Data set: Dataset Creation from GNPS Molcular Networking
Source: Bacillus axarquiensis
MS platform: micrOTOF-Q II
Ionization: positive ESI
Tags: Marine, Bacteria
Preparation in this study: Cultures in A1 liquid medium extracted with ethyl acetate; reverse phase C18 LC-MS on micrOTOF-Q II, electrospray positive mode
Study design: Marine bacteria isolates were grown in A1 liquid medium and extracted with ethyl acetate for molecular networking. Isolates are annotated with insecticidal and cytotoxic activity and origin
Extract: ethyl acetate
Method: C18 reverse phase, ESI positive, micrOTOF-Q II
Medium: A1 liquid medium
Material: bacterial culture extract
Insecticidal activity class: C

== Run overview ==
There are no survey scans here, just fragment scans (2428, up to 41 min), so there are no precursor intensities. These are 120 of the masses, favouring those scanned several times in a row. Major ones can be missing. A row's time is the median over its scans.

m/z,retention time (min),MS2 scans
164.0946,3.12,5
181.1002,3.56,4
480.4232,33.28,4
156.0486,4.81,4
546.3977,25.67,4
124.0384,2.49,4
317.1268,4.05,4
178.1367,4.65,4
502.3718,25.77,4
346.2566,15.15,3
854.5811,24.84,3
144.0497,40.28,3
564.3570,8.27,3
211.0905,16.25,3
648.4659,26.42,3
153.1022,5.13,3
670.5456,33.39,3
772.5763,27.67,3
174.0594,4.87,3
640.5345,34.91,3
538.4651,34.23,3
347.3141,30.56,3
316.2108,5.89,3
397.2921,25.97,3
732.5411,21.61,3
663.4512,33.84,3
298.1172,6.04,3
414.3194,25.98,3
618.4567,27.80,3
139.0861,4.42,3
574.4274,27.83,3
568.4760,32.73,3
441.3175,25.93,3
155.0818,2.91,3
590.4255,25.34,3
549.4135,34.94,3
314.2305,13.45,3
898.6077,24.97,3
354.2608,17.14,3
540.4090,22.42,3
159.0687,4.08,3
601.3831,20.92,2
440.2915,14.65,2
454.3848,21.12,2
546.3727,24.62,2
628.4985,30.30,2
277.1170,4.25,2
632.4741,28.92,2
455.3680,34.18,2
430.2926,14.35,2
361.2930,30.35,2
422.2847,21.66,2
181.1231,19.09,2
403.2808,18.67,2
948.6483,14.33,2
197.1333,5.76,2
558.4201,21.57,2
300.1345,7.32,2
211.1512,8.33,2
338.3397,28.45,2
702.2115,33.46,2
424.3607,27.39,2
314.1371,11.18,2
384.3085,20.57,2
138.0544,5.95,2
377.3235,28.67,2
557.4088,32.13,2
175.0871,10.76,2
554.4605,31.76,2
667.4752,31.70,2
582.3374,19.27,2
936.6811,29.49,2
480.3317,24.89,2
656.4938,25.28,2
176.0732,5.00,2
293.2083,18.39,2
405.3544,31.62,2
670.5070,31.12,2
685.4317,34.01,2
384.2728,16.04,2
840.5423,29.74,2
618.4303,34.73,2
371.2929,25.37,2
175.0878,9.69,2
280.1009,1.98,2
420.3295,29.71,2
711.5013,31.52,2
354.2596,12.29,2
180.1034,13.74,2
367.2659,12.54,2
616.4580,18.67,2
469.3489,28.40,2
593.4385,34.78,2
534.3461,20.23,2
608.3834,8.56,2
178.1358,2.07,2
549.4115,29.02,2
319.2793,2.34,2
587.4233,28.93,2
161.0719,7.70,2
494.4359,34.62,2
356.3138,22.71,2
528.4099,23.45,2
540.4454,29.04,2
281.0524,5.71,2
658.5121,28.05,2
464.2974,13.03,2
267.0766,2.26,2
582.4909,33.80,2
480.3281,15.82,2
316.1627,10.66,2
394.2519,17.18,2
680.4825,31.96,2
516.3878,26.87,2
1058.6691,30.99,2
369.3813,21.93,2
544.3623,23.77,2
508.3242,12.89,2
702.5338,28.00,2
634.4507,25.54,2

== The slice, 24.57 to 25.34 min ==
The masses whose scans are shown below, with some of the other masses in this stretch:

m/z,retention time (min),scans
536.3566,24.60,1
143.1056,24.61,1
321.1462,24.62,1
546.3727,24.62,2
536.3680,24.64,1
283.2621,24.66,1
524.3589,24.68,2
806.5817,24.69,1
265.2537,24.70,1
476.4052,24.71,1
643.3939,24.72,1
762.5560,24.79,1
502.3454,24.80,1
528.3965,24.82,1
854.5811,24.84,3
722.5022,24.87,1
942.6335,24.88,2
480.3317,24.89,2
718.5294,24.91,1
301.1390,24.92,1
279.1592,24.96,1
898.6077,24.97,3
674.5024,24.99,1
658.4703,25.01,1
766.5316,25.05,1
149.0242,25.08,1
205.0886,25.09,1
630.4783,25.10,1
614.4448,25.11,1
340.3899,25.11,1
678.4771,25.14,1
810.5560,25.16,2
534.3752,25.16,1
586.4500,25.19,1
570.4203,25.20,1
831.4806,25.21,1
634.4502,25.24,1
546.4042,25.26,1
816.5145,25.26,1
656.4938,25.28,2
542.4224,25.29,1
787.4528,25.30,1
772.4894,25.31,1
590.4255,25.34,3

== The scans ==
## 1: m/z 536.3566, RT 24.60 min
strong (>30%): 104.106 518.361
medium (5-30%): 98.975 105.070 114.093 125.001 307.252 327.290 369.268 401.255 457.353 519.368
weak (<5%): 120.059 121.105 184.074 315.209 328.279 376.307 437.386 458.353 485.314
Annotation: By mass alone: 105.070 C8H9+, 104.106 C5H14NO+. Possible markers: 104.106 (choline).

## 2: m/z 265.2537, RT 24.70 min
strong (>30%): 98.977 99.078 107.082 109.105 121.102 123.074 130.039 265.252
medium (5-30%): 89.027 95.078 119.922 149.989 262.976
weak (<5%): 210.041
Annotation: Tentative composition C18H33O+. This ion alone may not settle the call. Some main peaks are unassigned, so the spectrum may be mixed.

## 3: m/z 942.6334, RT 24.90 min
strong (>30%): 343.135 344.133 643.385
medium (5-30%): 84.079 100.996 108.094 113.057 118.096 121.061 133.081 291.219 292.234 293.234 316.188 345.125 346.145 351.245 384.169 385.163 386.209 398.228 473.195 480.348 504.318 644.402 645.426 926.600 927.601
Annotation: By mass alone: 118.096 C4H12N3O+, 84.079 C5H10N+.

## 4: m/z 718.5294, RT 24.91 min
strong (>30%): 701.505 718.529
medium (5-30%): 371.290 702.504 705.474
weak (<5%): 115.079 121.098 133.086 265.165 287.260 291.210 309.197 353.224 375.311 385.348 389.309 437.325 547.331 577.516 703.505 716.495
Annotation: Tentative formulas, best first: C41H72N3O7+, score 0.28. Precursor loses NH3 to 701.505.

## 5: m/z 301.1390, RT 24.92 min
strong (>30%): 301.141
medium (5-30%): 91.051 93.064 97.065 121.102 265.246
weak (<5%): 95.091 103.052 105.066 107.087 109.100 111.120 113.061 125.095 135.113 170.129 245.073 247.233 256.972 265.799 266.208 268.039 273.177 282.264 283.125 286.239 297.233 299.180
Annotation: Tentative composition C16H22NaO4+.

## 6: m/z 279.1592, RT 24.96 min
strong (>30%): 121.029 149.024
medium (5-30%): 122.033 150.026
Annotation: Putatively Dibutyl phthalate (C16H22O4, [M+H]+): CCCCOC(=O)c1ccccc1C(=O)OCCCC Ambiguous: Diisobutyl phthalate (CC(C)COC(=O)c1ccccc1C(=O)OCC(C)C) fits too. Compound class: Benzene and substituted derivatives.
Assigned peaks: 149.024 C8H5O3+; 121.029 C7H5O2+

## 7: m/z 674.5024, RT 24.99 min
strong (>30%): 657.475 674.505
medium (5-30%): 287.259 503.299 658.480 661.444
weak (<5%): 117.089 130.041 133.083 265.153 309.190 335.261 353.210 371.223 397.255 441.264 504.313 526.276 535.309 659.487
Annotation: Tentative formulas, best first: C39H68N3O6+, score 0.15. Precursor loses NH3 to 657.475.

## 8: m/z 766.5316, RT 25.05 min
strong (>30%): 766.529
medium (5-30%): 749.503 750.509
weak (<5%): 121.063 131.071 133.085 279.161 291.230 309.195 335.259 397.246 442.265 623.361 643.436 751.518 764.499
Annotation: C39H76NO13+; most likely C39H72O13 as [M+NH4]+. No structure assigned.
Assigned peaks: 766.529 C39H76NO13+ precursor; 749.503 C39H73O13+; 623.361 C30H55O13+; 291.230 C19H31O2+; 133.085 C6H13O3+; 131.071 C6H11O3+; 121.063 C8H9O+
Ranked candidates for C39H72O13 [M+NH4]+: CCCCCCCCCc1ccc(OCCOCCOCCOCCOCCOCCOCCOCCOCCOCCOCCOCCO)cc1: 0.48; CCCCC(CCCC)c1ccc(OCCOCCOCCOCCOCCOCCOCCOCCOCCOCCOCCOCCO)cc1: 0.06; CCCCCCC(C)(C)c1ccc(OCCOCCOCCOCCOCCOCCOCCOCCOCCOCCOCCOCCO)cc1: 0.04; not listed: 0.42

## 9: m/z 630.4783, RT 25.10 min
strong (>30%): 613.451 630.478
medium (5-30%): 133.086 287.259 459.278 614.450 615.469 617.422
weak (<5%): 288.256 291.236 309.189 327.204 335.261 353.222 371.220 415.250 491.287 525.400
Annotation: Tentative composition C31H68NO11+.
Assigned peaks: 630.478 C31H68NO11+ precursor; 614.450 C30H64NO11+; 613.451 C31H65O11+; 459.278 C20H43O11+; 415.250 C18H39O10+; 309.189 C14H29O7+; 133.086 C6H13O3+

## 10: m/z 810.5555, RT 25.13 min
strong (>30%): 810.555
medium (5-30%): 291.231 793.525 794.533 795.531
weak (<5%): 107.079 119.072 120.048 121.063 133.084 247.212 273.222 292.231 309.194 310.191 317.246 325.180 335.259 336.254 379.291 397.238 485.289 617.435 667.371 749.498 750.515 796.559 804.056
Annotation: Tentative composition C41H80NO14+.
Assigned peaks: 810.555 C41H80NO14+ precursor; 793.525 C41H77O14+; 749.498 C39H73O13+; 485.289 C22H45O11+; 325.180 C21H25O3+; 317.246 C21H33O2+; 291.231 C19H31O2+; 273.222 C19H29O+; 133.084 C6H13O3+; 121.063 C8H9O+

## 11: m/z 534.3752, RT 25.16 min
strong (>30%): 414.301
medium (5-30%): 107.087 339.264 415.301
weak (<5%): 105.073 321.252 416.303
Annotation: C31H52NO6+; most likely C31H51NO6 as [M+H]+. No structure assigned. Likely class: Steroids and steroid derivatives.
Assigned peaks: 414.301 C26H40NO3+; 339.264 C24H35O+
Ranked candidates for C31H51NO6 [M+H]+: CC(C)CC(=O)OC1CCC2(C)C(C1)CC(O)C1C2CCC2(C)C(C(C)CCC(=O)NCC(=O)O)CCC12 (in silico): 0.08; CCC(C)C(=O)OC1CCC2(C)C(CCC3C2CC(O)C2(C)C(C(C)CCC(=O)NCC(=O)O)CCC32)C1: 0.05; CC(C)CC(=O)OC1CCC2(C)C(CCC3C2CC(O)C2(C)C(C(C)CCC(=O)NCC(=O)O)CCC32)C1 (in silico): 0.03; not listed: 0.84

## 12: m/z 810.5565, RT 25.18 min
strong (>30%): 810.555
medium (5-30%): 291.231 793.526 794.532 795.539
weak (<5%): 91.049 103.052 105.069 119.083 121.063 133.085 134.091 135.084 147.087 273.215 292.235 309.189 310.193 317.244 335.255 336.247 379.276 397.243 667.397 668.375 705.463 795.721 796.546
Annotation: Tentatively CCCCCCCCCc1ccc(OCCOCCOCCOCCOCCOCCOCCOCCOCCOCCOCCOCCOCCO)cc1 (C41H76O14, [M+NH4]+).
Assigned peaks: 793.526 C41H77O14+; 668.375 C31H58NO14+; 335.255 C21H35O3+; 317.244 C21H33O2+; 309.189 C14H29O7+; 291.231 C19H31O2+; 133.085 C6H13O3+; 121.063 C8H9O+
Ranked candidates for C41H76O14 [M+NH4]+: CCCCCCCCCc1ccc(OCCOCCOCCOCCOCCOCCOCCOCCOCCOCCOCCOCCOCCO)cc1: 0.50; CCC(C)CCC(CC)c1ccc(OCCOCCOCCOCCOCCOCCOCCOCCOCCOCCOCCOCCOCCO)cc1: 0.04; not listed: 0.46

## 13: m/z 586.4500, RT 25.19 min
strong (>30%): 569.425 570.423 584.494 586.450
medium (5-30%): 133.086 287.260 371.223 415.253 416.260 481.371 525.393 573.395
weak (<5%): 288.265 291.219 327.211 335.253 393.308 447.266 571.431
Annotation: Tentative composition C29H64NO10+. Likely class: Organooxygen compounds. This scan alone may not settle the call.
Assigned peaks: 586.450 C29H64NO10+ precursor; 570.423 C28H60NO10+; 569.425 C29H61O10+; 525.393 C27H57O9+; 481.371 C25H53O8+; 415.253 C18H39O10+; 371.223 C16H35O9+; 133.086 C6H13O3+

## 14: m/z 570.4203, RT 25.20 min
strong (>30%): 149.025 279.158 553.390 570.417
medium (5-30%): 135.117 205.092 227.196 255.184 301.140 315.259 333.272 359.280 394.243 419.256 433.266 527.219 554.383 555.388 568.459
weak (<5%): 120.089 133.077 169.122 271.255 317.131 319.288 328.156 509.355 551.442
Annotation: Precursor loses NH3 to 553.390. By mass alone: 135.117 C10H15+.

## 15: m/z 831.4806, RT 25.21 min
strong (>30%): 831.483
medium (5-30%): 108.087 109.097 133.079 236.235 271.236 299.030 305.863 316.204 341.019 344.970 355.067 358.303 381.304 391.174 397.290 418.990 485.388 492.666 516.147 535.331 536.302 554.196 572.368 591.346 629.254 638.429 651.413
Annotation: Comes out with scan 12, and together they fit one molecule, C41H76O14, as [M+NH4]+ there and [M+K]+ here. The ion is then C41H76KO14+.
Assigned peaks: 831.483 C41H76KO14+ precursor; 651.413 C35H64KO8+; 591.346 C28H56KO10+; 355.067 C15H15O10+

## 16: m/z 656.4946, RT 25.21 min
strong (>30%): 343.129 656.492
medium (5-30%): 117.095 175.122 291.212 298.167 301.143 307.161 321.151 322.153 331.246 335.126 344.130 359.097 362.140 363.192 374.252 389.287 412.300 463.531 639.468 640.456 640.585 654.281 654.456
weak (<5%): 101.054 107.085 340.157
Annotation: Tentative formulas, best first: C39H66N3O5+, score 0.32. Precursor loses NH3 to 639.468.

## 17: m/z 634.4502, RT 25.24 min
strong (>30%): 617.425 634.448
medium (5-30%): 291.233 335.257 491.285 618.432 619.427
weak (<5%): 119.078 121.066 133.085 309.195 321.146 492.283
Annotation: Tentatively Nonoxynol-9, CCCCCCCCCc1ccc(OCCOCCOCCOCCOCCOCCOCCOCCOCCO)cc1 (C33H60O10, [M+NH4]+).
Assigned peaks: 634.448 C33H64NO10+ precursor; 617.425 C33H61O10+; 492.283 C23H42NO10+; 491.285 C24H43O10+; 335.257 C21H35O3+; 321.146 C21H21O3+; 291.233 C19H31O2+; 133.085 C6H13O3+
Ranked candidates for C33H60O10 [M+NH4]+: Nonoxynol-9, CCCCCCCCCc1ccc(OCCOCCOCCOCCOCCOCCOCCOCCOCCO)cc1: 0.52; CCC(C)CCC(CC)c1ccc(OCCOCCOCCOCCOCCOCCOCCOCCOCCO)cc1: 0.08; CCC(C)CC(C)(CC)c1ccc(OCCOCCOCCOCCOCCOCCOCCOCCOCCO)cc1: 0.07; CCCCCCC(C)(C)c1ccc(OCCOCCOCCOCCOCCOCCOCCOCCOCCO)cc1: 0.03; not listed: 0.30

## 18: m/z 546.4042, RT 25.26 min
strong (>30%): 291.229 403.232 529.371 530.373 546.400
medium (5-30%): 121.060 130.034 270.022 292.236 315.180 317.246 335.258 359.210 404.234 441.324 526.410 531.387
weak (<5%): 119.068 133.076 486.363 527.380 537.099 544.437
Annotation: C29H56NO8+; most likely C29H52O8 as [M+NH4]+. No structure assigned.
Assigned peaks: 546.400 C29H56NO8+ precursor; 529.371 C29H53O8+; 403.232 C20H35O8+; 315.180 C16H27O6+; 291.229 C19H31O2+
Ranked candidates for C29H52O8 [M+NH4]+: CCCCCCC(C)(C)c1ccc(OCCOCCOCCOCCOCCOCCOCCO)cc1: 0.08; CCCCCCCCCc1ccc(OCCOCCOCCOCCOCCOCCOCCO)cc1: 0.05; not listed: 0.87

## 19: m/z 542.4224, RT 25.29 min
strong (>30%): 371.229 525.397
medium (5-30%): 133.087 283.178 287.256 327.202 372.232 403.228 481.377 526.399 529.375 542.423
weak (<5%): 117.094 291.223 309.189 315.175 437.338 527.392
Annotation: C27H60NO9+; most likely C27H56O9 as [M+NH4]+. No structure assigned.
Assigned peaks: 542.423 C27H60NO9+ precursor; 525.397 C27H57O9+; 371.229 C16H35O9+; 327.202 C14H31O8+; 287.256 C17H35O3+; 133.087 C6H13O3+
Ranked candidates for C27H56O9 [M+NH4]+: CCCCCCCCCCCOCCOCCOCCOCCOCCOCCOCCOCCO: 0.49; not listed: 0.51

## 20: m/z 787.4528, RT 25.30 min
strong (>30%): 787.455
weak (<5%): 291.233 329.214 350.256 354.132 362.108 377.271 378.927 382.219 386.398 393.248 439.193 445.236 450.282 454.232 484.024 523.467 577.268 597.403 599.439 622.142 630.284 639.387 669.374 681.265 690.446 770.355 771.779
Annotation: Tentative composition C39H72KO13+. This ion alone may not settle the call.
Assigned peaks: 787.455 C39H72KO13+ precursor; 597.403 C33H57O9+; 445.236 C22H37O9+; 439.193 C17H36KO10+; 393.248 C19H37O8+; 291.233 C19H31O2+

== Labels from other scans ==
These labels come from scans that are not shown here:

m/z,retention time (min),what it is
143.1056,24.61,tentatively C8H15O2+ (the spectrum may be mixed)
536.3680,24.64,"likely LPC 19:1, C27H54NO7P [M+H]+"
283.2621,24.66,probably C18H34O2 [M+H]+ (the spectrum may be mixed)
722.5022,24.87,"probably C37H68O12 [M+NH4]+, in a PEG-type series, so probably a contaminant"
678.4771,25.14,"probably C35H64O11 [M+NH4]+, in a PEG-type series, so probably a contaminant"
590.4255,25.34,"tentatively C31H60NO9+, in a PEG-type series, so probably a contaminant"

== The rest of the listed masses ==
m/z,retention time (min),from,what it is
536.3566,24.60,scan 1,unknown
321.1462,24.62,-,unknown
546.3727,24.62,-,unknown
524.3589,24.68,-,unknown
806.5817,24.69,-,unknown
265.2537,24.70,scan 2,tentatively C18H33O+ (the spectrum may be mixed)
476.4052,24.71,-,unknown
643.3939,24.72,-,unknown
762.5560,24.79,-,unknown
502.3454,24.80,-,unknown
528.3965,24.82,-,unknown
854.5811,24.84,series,"probably a PEG-type polymer or detergent, in a series with steps of C2H4O"
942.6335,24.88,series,"probably a PEG-type polymer or detergent, in a series with steps of C2H4O"
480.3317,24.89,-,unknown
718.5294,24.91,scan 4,unknown
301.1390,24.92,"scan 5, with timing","probably [M+Na]+ of the molecule that gives 279.1592 (putatively Dibutyl phthalate or an isomer), usually a lab contaminant"
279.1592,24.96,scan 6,"putatively Dibutyl phthalate or an isomer, C16H22O4 [M+H]+, usually a lab contaminant"
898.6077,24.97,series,"probably a PEG-type polymer or detergent, in a series with steps of C2H4O"
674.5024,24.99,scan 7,unknown
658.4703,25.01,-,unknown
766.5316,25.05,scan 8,"probably C39H72O13 [M+NH4]+, in a PEG-type series, so probably a contaminant"
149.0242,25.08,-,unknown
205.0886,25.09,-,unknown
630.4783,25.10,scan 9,tentatively C31H68NO11+
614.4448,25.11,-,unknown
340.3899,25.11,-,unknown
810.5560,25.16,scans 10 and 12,"tentatively CCCCCCCCCc1ccc(OCCOCCOCCOCCOCCOCCOCCOCCOCCOCCOCCOCCOCCO)cc1, C41H76O14 [M+NH4]+, usually a lab contaminant"
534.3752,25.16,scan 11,probably C31H51NO6 [M+H]+
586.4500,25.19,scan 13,"tentatively C29H64NO10+, in a PEG-type series, so probably a contaminant"
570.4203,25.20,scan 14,unknown
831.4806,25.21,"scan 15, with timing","probably [M+K]+ of the molecule that gives 810.5560 (C41H76O14), usually a lab contaminant"
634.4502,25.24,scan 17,"tentatively Nonoxynol-9, C33H60O10 [M+NH4]+, usually a lab contaminant"
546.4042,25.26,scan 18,probably C29H52O8 [M+NH4]+
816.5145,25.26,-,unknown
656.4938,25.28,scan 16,unknown
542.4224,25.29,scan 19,"probably C27H56O9 [M+NH4]+, in a PEG-type series, so probably a contaminant"
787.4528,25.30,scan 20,tentatively C39H72KO13+
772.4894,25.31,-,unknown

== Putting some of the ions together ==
- At 24.96 min, 2 masses probably come from one molecule, putatively Dibutyl phthalate or an isomer (C16H22O4), usually a lab contaminant: 279.1592 [M+H]+ and 301.1390 [M+Na]+.
- At 25.16 min, 2 masses probably come from one molecule, tentatively CCCCCCCCCc1ccc(OCCOCCOCCOCCOCCOCCOCCOCCOCCOCCOCCOCCOCCO)cc1 (C41H76O14), usually a lab contaminant: 810.5560 [M+NH4]+ and 831.4806 [M+K]+.